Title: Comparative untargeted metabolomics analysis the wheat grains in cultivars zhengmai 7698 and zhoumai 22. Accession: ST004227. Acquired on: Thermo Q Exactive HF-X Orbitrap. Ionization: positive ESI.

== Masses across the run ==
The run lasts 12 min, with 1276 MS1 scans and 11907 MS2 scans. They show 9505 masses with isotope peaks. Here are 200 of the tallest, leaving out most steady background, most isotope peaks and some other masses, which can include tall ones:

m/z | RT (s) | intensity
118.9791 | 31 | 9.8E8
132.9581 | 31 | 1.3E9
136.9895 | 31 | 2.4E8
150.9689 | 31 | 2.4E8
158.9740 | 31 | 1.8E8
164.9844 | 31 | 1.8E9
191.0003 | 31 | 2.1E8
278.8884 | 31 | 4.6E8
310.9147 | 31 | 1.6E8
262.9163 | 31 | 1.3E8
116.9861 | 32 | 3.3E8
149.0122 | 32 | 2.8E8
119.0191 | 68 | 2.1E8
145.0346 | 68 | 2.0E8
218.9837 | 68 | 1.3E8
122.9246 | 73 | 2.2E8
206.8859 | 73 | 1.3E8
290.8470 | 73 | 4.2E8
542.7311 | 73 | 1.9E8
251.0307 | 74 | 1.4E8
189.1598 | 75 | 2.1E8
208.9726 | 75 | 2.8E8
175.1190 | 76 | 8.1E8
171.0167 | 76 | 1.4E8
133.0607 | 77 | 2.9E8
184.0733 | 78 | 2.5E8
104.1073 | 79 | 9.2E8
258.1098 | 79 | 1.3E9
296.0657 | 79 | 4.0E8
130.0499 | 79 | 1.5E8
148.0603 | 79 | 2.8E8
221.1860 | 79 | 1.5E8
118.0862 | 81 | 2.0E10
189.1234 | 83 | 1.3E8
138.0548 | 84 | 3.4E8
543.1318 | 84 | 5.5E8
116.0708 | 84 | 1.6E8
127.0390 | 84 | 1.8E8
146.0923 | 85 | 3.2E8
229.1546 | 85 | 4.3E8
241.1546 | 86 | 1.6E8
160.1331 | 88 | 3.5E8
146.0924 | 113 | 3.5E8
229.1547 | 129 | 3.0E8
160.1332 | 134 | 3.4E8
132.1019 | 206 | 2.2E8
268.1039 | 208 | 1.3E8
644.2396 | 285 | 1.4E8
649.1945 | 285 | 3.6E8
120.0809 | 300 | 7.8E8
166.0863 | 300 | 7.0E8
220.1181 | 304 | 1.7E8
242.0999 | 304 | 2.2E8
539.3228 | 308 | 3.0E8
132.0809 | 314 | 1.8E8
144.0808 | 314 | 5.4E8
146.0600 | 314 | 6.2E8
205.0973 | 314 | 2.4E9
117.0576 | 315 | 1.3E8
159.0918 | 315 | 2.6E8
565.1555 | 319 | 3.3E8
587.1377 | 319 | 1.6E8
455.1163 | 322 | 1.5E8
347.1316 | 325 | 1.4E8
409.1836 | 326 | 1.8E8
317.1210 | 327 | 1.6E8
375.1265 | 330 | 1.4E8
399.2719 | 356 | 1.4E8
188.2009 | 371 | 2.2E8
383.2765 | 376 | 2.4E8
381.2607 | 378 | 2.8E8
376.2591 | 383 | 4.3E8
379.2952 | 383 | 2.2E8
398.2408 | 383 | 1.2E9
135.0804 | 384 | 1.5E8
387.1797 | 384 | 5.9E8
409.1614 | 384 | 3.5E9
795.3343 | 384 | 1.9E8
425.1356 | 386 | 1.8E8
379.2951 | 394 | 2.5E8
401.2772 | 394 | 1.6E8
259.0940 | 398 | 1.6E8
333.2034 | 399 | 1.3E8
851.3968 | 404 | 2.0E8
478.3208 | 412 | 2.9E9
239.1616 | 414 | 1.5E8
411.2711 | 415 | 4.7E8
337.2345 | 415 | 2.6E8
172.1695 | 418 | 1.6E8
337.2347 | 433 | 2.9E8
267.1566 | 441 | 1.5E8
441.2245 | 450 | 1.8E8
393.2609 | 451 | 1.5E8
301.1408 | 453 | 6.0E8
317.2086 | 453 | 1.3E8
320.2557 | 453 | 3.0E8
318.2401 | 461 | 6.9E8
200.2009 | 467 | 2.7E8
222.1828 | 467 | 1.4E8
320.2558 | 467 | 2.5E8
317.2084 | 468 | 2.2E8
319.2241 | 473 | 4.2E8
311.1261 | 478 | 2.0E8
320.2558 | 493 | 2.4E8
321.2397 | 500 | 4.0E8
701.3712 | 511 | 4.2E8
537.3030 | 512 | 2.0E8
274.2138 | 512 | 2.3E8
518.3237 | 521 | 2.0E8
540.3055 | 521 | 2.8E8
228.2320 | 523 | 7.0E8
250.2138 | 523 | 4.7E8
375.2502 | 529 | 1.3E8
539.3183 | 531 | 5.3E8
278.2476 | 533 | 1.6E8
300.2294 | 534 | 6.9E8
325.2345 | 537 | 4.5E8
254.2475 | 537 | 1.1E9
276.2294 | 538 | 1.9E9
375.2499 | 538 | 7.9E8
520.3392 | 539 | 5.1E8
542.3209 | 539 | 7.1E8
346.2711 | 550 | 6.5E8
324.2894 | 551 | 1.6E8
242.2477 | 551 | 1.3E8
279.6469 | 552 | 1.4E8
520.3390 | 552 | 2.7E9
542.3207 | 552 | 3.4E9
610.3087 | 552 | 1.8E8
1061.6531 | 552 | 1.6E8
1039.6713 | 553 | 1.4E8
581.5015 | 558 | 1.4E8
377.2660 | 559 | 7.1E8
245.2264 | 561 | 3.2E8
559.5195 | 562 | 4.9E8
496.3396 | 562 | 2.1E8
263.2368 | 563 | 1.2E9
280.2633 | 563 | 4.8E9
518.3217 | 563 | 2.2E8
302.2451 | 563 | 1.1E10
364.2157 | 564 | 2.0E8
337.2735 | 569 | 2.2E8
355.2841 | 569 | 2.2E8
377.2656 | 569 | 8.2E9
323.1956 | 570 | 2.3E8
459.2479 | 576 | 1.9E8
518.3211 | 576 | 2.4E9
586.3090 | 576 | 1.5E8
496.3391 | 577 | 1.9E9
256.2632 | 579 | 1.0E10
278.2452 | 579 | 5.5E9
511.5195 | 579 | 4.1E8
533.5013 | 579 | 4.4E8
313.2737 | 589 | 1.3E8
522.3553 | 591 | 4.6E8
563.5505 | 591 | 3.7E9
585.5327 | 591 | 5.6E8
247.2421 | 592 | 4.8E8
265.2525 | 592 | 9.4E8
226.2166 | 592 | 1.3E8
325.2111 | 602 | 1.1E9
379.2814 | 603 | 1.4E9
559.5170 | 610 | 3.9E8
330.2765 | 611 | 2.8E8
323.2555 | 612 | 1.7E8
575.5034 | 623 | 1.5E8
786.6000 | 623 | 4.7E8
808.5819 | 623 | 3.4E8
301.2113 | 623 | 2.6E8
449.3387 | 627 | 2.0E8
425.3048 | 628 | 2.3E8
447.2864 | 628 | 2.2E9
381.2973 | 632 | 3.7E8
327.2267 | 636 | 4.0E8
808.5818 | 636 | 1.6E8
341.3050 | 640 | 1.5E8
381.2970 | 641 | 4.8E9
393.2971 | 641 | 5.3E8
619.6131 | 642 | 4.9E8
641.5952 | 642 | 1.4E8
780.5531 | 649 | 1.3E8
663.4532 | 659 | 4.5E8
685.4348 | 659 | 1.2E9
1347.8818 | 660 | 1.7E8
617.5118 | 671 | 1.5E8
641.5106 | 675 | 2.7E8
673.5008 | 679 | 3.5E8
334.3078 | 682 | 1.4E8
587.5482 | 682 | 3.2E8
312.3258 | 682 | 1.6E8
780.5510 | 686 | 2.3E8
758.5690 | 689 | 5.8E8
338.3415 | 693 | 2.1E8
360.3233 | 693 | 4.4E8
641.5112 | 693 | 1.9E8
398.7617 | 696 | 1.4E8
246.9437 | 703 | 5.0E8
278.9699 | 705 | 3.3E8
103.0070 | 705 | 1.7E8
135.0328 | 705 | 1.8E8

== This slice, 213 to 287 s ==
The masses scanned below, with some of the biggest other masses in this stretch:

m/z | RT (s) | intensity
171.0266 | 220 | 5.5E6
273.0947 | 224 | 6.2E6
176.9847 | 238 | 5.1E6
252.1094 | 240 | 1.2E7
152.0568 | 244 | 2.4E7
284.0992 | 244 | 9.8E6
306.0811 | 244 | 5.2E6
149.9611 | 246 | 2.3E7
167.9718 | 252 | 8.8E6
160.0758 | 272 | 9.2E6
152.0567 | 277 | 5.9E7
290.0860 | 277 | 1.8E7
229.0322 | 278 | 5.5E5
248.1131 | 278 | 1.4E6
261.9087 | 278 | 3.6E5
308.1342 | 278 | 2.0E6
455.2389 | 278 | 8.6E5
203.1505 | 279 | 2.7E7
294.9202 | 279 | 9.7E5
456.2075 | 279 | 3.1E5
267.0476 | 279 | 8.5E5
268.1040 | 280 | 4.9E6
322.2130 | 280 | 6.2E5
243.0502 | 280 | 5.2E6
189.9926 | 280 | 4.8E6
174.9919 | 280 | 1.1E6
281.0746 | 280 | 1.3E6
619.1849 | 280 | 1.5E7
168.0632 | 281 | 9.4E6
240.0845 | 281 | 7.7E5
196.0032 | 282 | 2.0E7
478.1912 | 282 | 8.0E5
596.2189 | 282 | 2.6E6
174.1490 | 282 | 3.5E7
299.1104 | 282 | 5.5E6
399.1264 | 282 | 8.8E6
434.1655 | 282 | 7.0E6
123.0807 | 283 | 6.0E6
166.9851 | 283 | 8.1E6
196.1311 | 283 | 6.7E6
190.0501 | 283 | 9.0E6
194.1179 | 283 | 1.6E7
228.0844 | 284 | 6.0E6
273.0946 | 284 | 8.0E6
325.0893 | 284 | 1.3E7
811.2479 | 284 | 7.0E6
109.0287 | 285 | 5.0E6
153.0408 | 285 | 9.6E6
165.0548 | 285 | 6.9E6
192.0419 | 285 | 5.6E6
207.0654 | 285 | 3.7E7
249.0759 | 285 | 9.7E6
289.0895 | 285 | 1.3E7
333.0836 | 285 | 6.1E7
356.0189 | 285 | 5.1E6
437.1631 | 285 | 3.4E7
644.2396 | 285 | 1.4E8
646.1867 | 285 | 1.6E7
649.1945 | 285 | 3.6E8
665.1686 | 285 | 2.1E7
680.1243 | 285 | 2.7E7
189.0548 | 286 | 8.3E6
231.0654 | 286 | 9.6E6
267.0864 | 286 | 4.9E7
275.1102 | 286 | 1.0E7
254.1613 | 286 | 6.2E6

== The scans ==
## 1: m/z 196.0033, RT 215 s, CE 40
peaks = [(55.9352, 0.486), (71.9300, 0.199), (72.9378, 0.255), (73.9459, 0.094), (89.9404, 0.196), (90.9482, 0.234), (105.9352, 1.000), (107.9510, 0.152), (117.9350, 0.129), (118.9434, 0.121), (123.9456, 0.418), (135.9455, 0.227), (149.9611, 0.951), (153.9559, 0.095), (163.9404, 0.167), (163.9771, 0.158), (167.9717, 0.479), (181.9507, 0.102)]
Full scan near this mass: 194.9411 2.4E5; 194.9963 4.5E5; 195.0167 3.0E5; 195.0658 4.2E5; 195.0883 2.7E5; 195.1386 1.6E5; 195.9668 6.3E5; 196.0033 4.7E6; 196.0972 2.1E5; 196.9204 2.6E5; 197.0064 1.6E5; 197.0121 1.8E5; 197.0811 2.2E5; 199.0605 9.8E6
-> Reads as inorganic or metal-containing ion. Confidence 0.80.

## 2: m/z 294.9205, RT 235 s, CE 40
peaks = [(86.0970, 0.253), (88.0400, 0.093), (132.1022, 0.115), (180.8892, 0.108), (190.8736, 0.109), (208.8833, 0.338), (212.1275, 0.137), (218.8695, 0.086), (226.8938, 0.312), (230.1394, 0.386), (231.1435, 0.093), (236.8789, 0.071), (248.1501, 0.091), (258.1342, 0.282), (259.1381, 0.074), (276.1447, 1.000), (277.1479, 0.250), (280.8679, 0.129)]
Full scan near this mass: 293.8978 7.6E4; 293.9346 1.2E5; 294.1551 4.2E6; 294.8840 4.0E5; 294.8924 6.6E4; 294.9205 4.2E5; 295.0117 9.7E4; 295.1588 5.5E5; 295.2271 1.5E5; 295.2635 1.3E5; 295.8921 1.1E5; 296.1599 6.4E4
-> Reads as inorganic or metal-containing ion. This scan alone may not settle the call. Confidence 0.78. The spectrum may be mixed.

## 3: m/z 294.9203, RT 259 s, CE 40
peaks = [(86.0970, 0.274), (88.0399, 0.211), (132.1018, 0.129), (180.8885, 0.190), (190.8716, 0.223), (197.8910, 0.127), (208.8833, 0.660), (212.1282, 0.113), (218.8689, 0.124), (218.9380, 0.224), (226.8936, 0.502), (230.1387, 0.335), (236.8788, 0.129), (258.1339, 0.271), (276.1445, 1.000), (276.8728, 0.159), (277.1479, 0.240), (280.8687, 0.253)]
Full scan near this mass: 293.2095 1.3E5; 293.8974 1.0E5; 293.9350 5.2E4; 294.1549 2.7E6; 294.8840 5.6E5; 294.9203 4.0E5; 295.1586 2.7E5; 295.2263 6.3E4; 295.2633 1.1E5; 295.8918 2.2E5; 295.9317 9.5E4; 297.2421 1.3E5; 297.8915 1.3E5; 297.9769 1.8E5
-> Reads as inorganic or metal-containing ion. This scan alone may not settle the call. Confidence 0.78. The spectrum may be mixed.

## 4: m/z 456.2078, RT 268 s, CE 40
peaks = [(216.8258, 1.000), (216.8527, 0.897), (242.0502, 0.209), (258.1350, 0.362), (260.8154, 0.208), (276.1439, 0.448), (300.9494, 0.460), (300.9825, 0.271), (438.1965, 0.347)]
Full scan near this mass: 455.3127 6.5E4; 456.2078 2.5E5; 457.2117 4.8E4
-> Tentative composition C18H34NO12+. The call may need more than this one scan. Some main peaks are unassigned, so the spectrum may be mixed.

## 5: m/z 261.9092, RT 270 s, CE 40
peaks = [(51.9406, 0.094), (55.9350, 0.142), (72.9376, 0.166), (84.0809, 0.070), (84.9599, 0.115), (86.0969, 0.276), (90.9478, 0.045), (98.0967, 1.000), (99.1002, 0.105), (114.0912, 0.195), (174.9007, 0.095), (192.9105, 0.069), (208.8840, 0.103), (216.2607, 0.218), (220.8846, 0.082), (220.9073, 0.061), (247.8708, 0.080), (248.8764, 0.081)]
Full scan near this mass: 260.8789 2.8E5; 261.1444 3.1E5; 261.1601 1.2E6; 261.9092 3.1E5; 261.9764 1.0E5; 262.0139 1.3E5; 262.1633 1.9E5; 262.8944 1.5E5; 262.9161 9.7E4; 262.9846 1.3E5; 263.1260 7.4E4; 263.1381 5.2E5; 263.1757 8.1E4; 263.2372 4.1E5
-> No confident formula. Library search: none. The spectrum may be mixed.

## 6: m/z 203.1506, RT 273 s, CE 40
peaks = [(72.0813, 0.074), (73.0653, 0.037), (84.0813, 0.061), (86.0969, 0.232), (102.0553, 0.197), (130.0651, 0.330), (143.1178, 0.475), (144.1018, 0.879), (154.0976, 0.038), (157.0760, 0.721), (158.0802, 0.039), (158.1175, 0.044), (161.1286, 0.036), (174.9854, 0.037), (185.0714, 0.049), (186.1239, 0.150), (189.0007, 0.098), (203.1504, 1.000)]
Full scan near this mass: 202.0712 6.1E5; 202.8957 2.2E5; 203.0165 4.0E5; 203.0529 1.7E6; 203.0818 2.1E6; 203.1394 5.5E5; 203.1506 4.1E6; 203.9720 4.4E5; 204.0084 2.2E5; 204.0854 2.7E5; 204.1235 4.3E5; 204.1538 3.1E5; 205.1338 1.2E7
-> Ion C8H19N4O2+, likely [M+H]+ of C8H18N4O2; structure open. Confidence 0.74. Class: Carboxylic acids and derivatives. The spectrum may be mixed.
Possible structures for C8H18N4O2 [M+H]+ (probability): COCC(=O)NCCCCNC(=N)N (in silico): 0.16; CC(O)C(=O)NCCCCNC(=N)N (in silico): 0.04; none of these: 0.80
Peaks: 72.0813: C4H10N+ (loss of C4H9N3O2); 73.0653: C4H9O+ (loss of C4H10N4O); 84.0813: C5H10N+ (loss of C3H9N3O2); 86.0969: C5H12N+ (loss of C3H7N3O2); 102.0553: C4H8NO2+ (loss of C4H11N3); 143.1178: C7H15N2O+ (loss of CH4N2O); 144.1018: C7H14NO2+ (loss of CH5N3); 154.0976: C7H12N3O+; 161.1286: C7H17N2O2+ (loss of CH2N2); 186.1239: C8H16N3O2+ (loss of NH3); 203.1504: precursor

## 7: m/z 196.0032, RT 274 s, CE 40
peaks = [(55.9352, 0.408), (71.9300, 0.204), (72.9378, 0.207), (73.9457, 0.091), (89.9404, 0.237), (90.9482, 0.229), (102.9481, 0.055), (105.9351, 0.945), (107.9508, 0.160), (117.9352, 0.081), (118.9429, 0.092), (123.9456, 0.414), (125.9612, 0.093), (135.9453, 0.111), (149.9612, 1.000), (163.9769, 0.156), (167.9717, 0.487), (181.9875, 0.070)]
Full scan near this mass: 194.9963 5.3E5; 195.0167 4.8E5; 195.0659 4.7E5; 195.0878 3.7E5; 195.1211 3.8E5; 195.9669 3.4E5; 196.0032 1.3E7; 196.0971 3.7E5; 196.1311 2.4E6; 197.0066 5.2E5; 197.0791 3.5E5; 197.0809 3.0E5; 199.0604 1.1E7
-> Reads as inorganic or metal-containing ion. Confidence 0.80.

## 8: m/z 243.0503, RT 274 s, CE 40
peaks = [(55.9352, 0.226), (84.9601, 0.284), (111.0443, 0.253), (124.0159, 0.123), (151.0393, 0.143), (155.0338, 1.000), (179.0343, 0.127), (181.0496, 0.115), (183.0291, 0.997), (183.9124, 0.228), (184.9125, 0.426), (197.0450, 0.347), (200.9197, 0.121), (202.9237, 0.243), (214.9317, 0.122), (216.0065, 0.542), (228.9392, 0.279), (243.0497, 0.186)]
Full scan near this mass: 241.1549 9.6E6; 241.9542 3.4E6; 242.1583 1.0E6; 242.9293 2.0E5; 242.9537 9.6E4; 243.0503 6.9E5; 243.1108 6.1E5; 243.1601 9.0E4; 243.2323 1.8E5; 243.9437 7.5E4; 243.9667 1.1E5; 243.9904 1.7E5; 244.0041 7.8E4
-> The ion is C10H11O7+. Confidence 0.95.
Peaks: 111.0443: C6H7O2+ (loss of C4H4O5); 124.0159: C6H4O3+•; 151.0393: C8H7O3+ (loss of C2H4O4); 155.0338: C7H7O4+ (loss of C3H4O3); 179.0343: C9H7O4+ (loss of CH2O2 + H2O); 181.0496: C9H9O4+ (loss of CH2O3); 183.0291: C8H7O5+ (loss of C2H4O2); 197.0450: C9H9O5+ (loss of CH2O2); 243.0497: precursor

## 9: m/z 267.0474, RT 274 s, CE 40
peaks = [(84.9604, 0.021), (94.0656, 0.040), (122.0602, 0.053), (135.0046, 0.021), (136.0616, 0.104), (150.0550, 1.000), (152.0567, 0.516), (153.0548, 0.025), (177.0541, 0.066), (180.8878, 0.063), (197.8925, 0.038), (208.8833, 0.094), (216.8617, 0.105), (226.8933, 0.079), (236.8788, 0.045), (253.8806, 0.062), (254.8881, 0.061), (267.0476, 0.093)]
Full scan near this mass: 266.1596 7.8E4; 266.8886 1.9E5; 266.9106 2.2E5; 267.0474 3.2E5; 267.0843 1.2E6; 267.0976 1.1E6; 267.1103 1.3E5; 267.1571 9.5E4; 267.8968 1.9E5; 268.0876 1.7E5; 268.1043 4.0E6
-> The ion is C10H12NaO7+. Another ion of the same compound would help confirm this. Some main peaks are unassigned, so the spectrum may be mixed. The spectrum may be mixed.

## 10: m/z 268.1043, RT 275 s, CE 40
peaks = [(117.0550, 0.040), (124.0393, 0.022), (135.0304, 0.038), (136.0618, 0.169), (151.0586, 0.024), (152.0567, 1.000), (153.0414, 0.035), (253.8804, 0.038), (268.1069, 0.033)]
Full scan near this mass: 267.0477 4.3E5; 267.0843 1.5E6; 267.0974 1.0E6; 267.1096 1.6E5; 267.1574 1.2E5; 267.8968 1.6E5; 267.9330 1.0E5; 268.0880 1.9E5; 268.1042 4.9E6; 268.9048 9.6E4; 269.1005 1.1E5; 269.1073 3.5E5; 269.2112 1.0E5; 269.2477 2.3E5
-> Level 2: 2'-Deoxyguanosine | C10H13N5O4 | [M+H]+ | N=c1nc(O)c2ncn(C3CC(O)C(CO)O3)c2[nH]1. Compound class: Purine nucleosides.
Peaks: 117.0550: C5H9O3+ from *C1CC(O)C(CO)O1; 135.0304: C5H3N4O+ (loss of C5H11NO3); 152.0567: C5H6N5O+ from *n1cnc2c(O)nc(=N)[nH]c21; 153.0414: C5H5N4O2+ (loss of C5H9NO2); 268.1069: precursor

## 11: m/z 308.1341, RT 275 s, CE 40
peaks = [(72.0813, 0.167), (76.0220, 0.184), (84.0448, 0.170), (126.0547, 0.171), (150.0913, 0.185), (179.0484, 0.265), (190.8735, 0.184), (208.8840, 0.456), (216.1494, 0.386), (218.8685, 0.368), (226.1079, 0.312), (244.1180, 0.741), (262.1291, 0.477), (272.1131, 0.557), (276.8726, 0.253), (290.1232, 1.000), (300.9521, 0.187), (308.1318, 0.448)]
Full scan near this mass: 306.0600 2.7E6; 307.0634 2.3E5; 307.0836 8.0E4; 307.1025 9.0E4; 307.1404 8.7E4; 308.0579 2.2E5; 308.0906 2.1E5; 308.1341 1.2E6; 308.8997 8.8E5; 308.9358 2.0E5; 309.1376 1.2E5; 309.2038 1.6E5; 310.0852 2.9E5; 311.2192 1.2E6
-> Ion C12H22NO8+, likely [M+H]+ of C12H21NO8; structure open. Confidence 0.95.
Peaks: 72.0813: C4H10N+; 84.0448: C4H6NO+; 126.0547: C6H8NO2+ (loss of C6H14O6); 150.0913: C9H12NO+; 226.1079: C11H16NO4+; 244.1180: C11H18NO5+ (loss of CH2O2 + H2O); 262.1291: C11H20NO6+ (loss of CH2O2); 272.1131: C12H18NO6+ (loss of 2 H2O); 290.1232: C12H20NO7+ (loss of H2O); 308.1318: precursor

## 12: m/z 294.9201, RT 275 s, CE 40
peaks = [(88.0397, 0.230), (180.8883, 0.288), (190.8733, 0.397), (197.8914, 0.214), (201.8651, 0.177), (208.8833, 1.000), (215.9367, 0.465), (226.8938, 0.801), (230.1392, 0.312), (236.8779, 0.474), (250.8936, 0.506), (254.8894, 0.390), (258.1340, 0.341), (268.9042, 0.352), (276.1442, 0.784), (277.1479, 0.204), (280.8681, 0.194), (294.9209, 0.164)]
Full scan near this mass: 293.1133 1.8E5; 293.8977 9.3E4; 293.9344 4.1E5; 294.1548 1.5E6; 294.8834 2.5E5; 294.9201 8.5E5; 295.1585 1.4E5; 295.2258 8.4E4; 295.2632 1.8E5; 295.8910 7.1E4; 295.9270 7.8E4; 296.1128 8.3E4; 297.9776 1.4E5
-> Reads as inorganic or metal-containing ion. This scan alone may not settle the call. Confidence 0.78.

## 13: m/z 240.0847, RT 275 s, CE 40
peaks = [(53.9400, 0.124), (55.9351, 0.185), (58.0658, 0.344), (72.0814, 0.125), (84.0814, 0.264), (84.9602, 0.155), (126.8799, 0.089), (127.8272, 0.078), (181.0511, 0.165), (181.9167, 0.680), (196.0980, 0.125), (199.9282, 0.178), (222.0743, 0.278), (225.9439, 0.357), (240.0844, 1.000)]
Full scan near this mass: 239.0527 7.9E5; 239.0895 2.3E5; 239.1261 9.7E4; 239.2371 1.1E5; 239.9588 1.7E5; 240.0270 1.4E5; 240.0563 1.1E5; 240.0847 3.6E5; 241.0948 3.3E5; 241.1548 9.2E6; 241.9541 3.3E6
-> Losses from the precursor: H2O to 222.0743. Small ions: 84.0814 C5H10N+, 72.0814 C4H10N+, 58.0658 C3H8N+. Possible markers: 84.0814 (lysine or pipecolate immonium). No confident formula. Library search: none. The spectrum may be mixed.

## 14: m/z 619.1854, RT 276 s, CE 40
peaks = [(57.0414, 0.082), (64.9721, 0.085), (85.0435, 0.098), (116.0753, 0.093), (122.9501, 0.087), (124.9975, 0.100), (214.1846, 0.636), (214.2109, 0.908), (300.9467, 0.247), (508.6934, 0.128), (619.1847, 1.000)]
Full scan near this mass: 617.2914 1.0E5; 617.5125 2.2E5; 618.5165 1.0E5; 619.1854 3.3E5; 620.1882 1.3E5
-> Tentative composition C24H36NaO17+. This scan alone may not settle the call. Some main peaks are unassigned, so the spectrum may be mixed.

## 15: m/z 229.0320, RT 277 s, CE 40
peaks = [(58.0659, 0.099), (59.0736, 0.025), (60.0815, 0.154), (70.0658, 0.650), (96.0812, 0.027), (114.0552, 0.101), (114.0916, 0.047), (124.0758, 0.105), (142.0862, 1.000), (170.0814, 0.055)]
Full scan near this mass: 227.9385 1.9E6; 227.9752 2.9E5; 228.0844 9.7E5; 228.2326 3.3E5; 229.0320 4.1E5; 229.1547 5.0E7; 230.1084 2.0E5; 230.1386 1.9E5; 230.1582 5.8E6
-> No confident formula. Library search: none. The spectrum may be mixed.

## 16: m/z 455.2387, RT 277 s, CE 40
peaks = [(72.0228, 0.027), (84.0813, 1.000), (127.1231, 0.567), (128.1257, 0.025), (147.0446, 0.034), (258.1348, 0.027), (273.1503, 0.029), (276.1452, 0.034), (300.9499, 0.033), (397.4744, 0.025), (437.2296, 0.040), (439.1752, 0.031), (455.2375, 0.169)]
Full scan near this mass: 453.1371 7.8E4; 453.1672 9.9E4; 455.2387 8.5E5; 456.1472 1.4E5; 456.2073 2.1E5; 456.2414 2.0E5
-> Ranked ion formulas (unconfirmed): C22H35N2O8+ 0.88. The first would be C22H34N2O8 as [M+H]+. If C22H35N2O8+: peaks explained: 437.2296 C22H33N2O7+, 127.1231 C7H15N2+, 84.0813 C5H10N+. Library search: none.

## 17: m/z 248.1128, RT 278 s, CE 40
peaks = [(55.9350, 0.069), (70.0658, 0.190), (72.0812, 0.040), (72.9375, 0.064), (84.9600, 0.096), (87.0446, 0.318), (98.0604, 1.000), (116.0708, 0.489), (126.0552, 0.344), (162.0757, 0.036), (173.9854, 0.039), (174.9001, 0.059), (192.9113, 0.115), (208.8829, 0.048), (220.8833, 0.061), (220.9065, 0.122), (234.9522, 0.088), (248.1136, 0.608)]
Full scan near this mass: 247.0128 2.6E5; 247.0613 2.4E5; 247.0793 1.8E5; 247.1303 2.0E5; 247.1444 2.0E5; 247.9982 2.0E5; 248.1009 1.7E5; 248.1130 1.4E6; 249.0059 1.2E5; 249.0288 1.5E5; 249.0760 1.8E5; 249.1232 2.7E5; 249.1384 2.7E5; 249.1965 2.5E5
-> Tentative composition C10H18NO6+. Confidence 0.68.
Peaks: 70.0658: C4H8N+ (loss of C6H10O6); 87.0446: C4H7O2+ (loss of C6H11NO4); 98.0604: C5H8NO+ (loss of C5H10O5); 116.0708: C5H10NO2+ (loss of C5H8O4); 126.0552: C6H8NO2+ (loss of C4H10O4); 248.1136: precursor

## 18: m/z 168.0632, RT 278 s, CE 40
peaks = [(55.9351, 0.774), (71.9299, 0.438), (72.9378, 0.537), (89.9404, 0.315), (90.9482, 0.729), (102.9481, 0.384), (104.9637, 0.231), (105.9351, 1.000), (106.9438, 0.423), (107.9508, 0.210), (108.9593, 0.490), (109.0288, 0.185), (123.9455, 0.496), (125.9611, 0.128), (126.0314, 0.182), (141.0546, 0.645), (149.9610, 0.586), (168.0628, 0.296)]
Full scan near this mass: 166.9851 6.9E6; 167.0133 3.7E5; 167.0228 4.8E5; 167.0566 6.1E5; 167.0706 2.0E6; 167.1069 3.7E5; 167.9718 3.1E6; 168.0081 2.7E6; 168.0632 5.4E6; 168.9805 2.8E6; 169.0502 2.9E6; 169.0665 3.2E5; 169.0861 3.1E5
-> Reads as inorganic or metal-containing ion. Confidence 0.80. The spectrum may be mixed.

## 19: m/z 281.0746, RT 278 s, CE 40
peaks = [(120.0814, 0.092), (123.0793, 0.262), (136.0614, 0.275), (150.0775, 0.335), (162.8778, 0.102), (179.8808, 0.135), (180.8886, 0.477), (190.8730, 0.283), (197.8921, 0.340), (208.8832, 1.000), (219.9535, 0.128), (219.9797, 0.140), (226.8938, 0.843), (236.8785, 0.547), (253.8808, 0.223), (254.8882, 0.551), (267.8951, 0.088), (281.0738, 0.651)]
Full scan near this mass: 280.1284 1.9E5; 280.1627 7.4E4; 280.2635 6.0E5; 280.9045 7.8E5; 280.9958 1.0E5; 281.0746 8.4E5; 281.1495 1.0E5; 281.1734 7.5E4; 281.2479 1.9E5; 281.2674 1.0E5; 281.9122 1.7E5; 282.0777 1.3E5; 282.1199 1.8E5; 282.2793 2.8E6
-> Reads as inorganic or metal-containing ion. Confidence 0.80. The spectrum may be mixed.

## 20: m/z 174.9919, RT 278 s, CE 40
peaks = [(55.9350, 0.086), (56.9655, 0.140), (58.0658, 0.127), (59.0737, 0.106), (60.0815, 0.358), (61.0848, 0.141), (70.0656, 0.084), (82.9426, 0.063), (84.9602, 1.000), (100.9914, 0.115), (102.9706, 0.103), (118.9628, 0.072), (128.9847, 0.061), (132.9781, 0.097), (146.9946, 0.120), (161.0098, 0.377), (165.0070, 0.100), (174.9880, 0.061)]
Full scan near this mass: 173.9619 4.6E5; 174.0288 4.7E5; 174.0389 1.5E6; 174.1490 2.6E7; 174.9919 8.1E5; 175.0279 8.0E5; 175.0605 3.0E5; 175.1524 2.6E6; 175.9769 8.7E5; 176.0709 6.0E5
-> No confident formula. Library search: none. The spectrum may be mixed.

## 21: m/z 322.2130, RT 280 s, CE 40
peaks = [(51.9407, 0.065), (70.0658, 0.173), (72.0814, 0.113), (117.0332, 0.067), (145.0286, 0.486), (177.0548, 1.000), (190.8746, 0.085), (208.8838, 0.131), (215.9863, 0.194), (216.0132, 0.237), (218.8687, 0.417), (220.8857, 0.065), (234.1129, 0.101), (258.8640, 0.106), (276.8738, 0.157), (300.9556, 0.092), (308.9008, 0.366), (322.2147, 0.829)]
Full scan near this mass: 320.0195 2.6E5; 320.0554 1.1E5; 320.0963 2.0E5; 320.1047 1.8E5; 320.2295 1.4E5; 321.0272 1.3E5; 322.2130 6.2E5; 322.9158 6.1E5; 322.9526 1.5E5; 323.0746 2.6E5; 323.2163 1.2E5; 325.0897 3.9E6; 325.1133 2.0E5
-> Tentative composition C17H28N3O3+. Confidence 0.68. The spectrum may be mixed.
Peaks: 70.0658: C4H8N+; 72.0814: C4H10N+; 117.0332: C8H5O+; 145.0286: C9H5O2+; 177.0548: C10H9O3+ (loss of C7H19N3); 234.1129: C13H16NO3+ (loss of C4H12N2); 322.2147: precursor

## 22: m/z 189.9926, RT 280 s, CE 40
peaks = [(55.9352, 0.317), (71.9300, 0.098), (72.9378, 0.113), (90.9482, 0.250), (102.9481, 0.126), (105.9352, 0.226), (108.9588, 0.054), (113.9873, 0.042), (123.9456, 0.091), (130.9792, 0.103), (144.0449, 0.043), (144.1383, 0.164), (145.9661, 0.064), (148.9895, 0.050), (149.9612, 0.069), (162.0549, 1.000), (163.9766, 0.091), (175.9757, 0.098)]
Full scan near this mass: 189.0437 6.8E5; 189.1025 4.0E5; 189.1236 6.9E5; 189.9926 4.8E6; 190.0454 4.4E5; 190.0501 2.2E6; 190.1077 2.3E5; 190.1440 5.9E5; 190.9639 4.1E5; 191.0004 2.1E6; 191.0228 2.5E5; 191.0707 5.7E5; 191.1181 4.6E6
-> Reads as inorganic or metal-containing ion. Confidence 0.80.

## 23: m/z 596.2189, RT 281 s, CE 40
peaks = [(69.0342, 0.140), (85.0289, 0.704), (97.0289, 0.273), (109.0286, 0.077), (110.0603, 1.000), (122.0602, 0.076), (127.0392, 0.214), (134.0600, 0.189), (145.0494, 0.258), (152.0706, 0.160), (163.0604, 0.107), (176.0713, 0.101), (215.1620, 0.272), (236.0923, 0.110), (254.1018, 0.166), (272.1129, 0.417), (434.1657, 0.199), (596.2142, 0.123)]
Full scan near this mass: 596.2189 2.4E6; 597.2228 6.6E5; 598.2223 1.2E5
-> The ion is C24H38NO16+. Confidence 1.00.
Peaks: 69.0342: C4H5O+; 85.0289: C4H5O2+; 97.0289: C5H5O2+; 109.0286: C6H5O2+; 110.0603: C6H8NO+; 122.0602: C7H8NO+; 127.0392: C6H7O3+; 134.0600: C8H8NO+; 145.0494: C6H9O4+; 152.0706: C8H10NO2+; 163.0604: C6H11O5+; 176.0713: C10H10NO2+; 236.0923: C12H14NO4+; 254.1018: C12H16NO5+; 272.1129: C12H18NO6+; 434.1657: C18H28NO11+ (loss of C6H10O5); 596.2142: precursor

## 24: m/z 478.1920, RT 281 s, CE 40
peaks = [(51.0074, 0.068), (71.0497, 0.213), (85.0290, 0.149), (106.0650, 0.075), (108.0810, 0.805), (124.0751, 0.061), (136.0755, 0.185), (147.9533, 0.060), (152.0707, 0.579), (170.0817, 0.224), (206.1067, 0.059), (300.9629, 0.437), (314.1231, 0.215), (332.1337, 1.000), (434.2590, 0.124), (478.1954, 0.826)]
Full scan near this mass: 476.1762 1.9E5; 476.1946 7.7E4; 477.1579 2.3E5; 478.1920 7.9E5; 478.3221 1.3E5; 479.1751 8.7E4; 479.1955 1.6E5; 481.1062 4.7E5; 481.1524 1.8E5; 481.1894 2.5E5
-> The ion is C20H32NO12+. Confidence 0.94.
Peaks: 71.0497: C4H7O+; 85.0290: C4H5O2+; 106.0650: C7H8N+; 108.0810: C7H10N+; 124.0751: C7H10NO+; 136.0755: C8H10NO+; 152.0707: C8H10NO2+; 170.0817: C8H12NO3+; 314.1231: C14H20NO7+ (loss of C6H12O5); 332.1337: C14H22NO8+ (loss of C6H10O4); 478.1954: precursor

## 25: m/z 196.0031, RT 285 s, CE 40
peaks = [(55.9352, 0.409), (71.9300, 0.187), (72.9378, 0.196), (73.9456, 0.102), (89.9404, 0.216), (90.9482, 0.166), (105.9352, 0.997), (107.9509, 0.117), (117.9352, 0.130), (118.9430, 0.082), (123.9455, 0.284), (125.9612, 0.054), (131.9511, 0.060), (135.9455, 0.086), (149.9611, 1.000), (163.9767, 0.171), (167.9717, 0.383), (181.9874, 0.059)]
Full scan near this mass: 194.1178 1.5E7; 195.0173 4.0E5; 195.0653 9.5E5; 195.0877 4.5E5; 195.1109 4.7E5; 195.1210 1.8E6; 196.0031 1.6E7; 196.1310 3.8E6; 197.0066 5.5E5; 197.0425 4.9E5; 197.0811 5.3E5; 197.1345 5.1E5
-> Reads as inorganic or metal-containing ion. Confidence 0.80.

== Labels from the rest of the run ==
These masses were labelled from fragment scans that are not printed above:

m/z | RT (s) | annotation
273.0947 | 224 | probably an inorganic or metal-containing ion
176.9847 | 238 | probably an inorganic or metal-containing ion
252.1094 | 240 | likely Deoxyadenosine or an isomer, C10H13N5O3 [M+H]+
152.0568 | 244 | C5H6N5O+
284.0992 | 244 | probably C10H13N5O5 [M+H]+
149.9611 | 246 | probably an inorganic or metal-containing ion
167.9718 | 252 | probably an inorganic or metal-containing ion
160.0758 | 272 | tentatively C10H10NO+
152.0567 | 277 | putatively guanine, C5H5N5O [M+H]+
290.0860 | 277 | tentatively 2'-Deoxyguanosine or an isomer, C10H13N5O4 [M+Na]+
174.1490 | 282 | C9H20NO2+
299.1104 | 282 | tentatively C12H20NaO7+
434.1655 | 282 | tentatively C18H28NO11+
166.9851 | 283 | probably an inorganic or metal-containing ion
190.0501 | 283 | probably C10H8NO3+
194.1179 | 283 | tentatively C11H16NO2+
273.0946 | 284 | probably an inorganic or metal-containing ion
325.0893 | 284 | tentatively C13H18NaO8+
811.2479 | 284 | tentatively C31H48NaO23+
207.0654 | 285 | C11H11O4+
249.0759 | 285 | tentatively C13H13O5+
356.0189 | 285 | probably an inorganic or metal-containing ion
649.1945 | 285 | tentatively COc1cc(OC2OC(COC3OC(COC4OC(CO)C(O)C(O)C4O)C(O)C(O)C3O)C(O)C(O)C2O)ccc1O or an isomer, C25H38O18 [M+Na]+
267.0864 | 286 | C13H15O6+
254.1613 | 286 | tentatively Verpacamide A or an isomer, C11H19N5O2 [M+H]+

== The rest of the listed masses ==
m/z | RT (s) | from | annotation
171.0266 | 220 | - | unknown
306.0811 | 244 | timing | probably [M+Na]+ of the molecule that gives 284.0992 (C10H13N5O5)
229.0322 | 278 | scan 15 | unknown
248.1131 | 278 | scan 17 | tentatively C10H18NO6+
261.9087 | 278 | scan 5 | unknown
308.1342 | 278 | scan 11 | probably C12H21NO8 [M+H]+
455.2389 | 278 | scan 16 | unknown
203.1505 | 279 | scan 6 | probably C8H18N4O2 [M+H]+ (the spectrum may be mixed)
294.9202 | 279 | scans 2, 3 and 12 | probably an inorganic or metal-containing ion
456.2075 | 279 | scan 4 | tentatively C18H34NO12+ (the spectrum may be mixed)
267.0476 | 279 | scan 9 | probably C10H12NaO7+ (the spectrum may be mixed)
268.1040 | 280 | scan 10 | putatively 2'-Deoxyguanosine, C10H13N5O4 [M+H]+
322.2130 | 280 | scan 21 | tentatively C17H28N3O3+ (the spectrum may be mixed)
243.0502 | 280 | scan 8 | C10H11O7+
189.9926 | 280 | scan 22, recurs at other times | probably an inorganic or metal-containing ion (perhaps background, or a peak's tail)
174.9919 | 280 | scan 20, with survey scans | probably an isotope peak of 172.9929
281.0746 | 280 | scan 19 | probably an inorganic or metal-containing ion
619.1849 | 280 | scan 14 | tentatively C24H36NaO17+ (the spectrum may be mixed)
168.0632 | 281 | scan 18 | probably an inorganic or metal-containing ion
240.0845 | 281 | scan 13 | unknown
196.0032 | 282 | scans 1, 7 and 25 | probably an inorganic or metal-containing ion
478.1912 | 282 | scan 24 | C20H32NO12+
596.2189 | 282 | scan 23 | C24H38NO16+
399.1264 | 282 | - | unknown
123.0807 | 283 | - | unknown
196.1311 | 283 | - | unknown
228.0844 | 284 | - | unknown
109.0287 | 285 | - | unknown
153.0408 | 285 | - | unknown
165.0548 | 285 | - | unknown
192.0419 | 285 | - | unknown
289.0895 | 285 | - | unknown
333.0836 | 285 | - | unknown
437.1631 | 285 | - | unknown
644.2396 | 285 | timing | probably [M+NH4]+ of the molecule that gives 649.1945 (C25H38O18)
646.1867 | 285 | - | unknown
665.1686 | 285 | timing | probably [M+K]+ of the molecule that gives 649.1945 (C25H38O18)
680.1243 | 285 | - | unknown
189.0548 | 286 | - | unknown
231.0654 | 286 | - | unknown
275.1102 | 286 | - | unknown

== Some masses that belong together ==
- At 244 s, 2 masses probably come from one molecule, C10H13N5O5: 284.0992 [M+H]+ and 306.0811 [M+Na]+.
- At 285 s, 3 masses probably come from one molecule, tentatively COc1cc(OC2OC(COC3OC(COC4OC(CO)C(O)C(O)C4O)C(O)C(O)C3O)C(O)C(O)C2O)ccc1O or an isomer (C25H38O18): 649.1945 [M+Na]+, 644.2396 [M+NH4]+ and 665.1686 [M+K]+.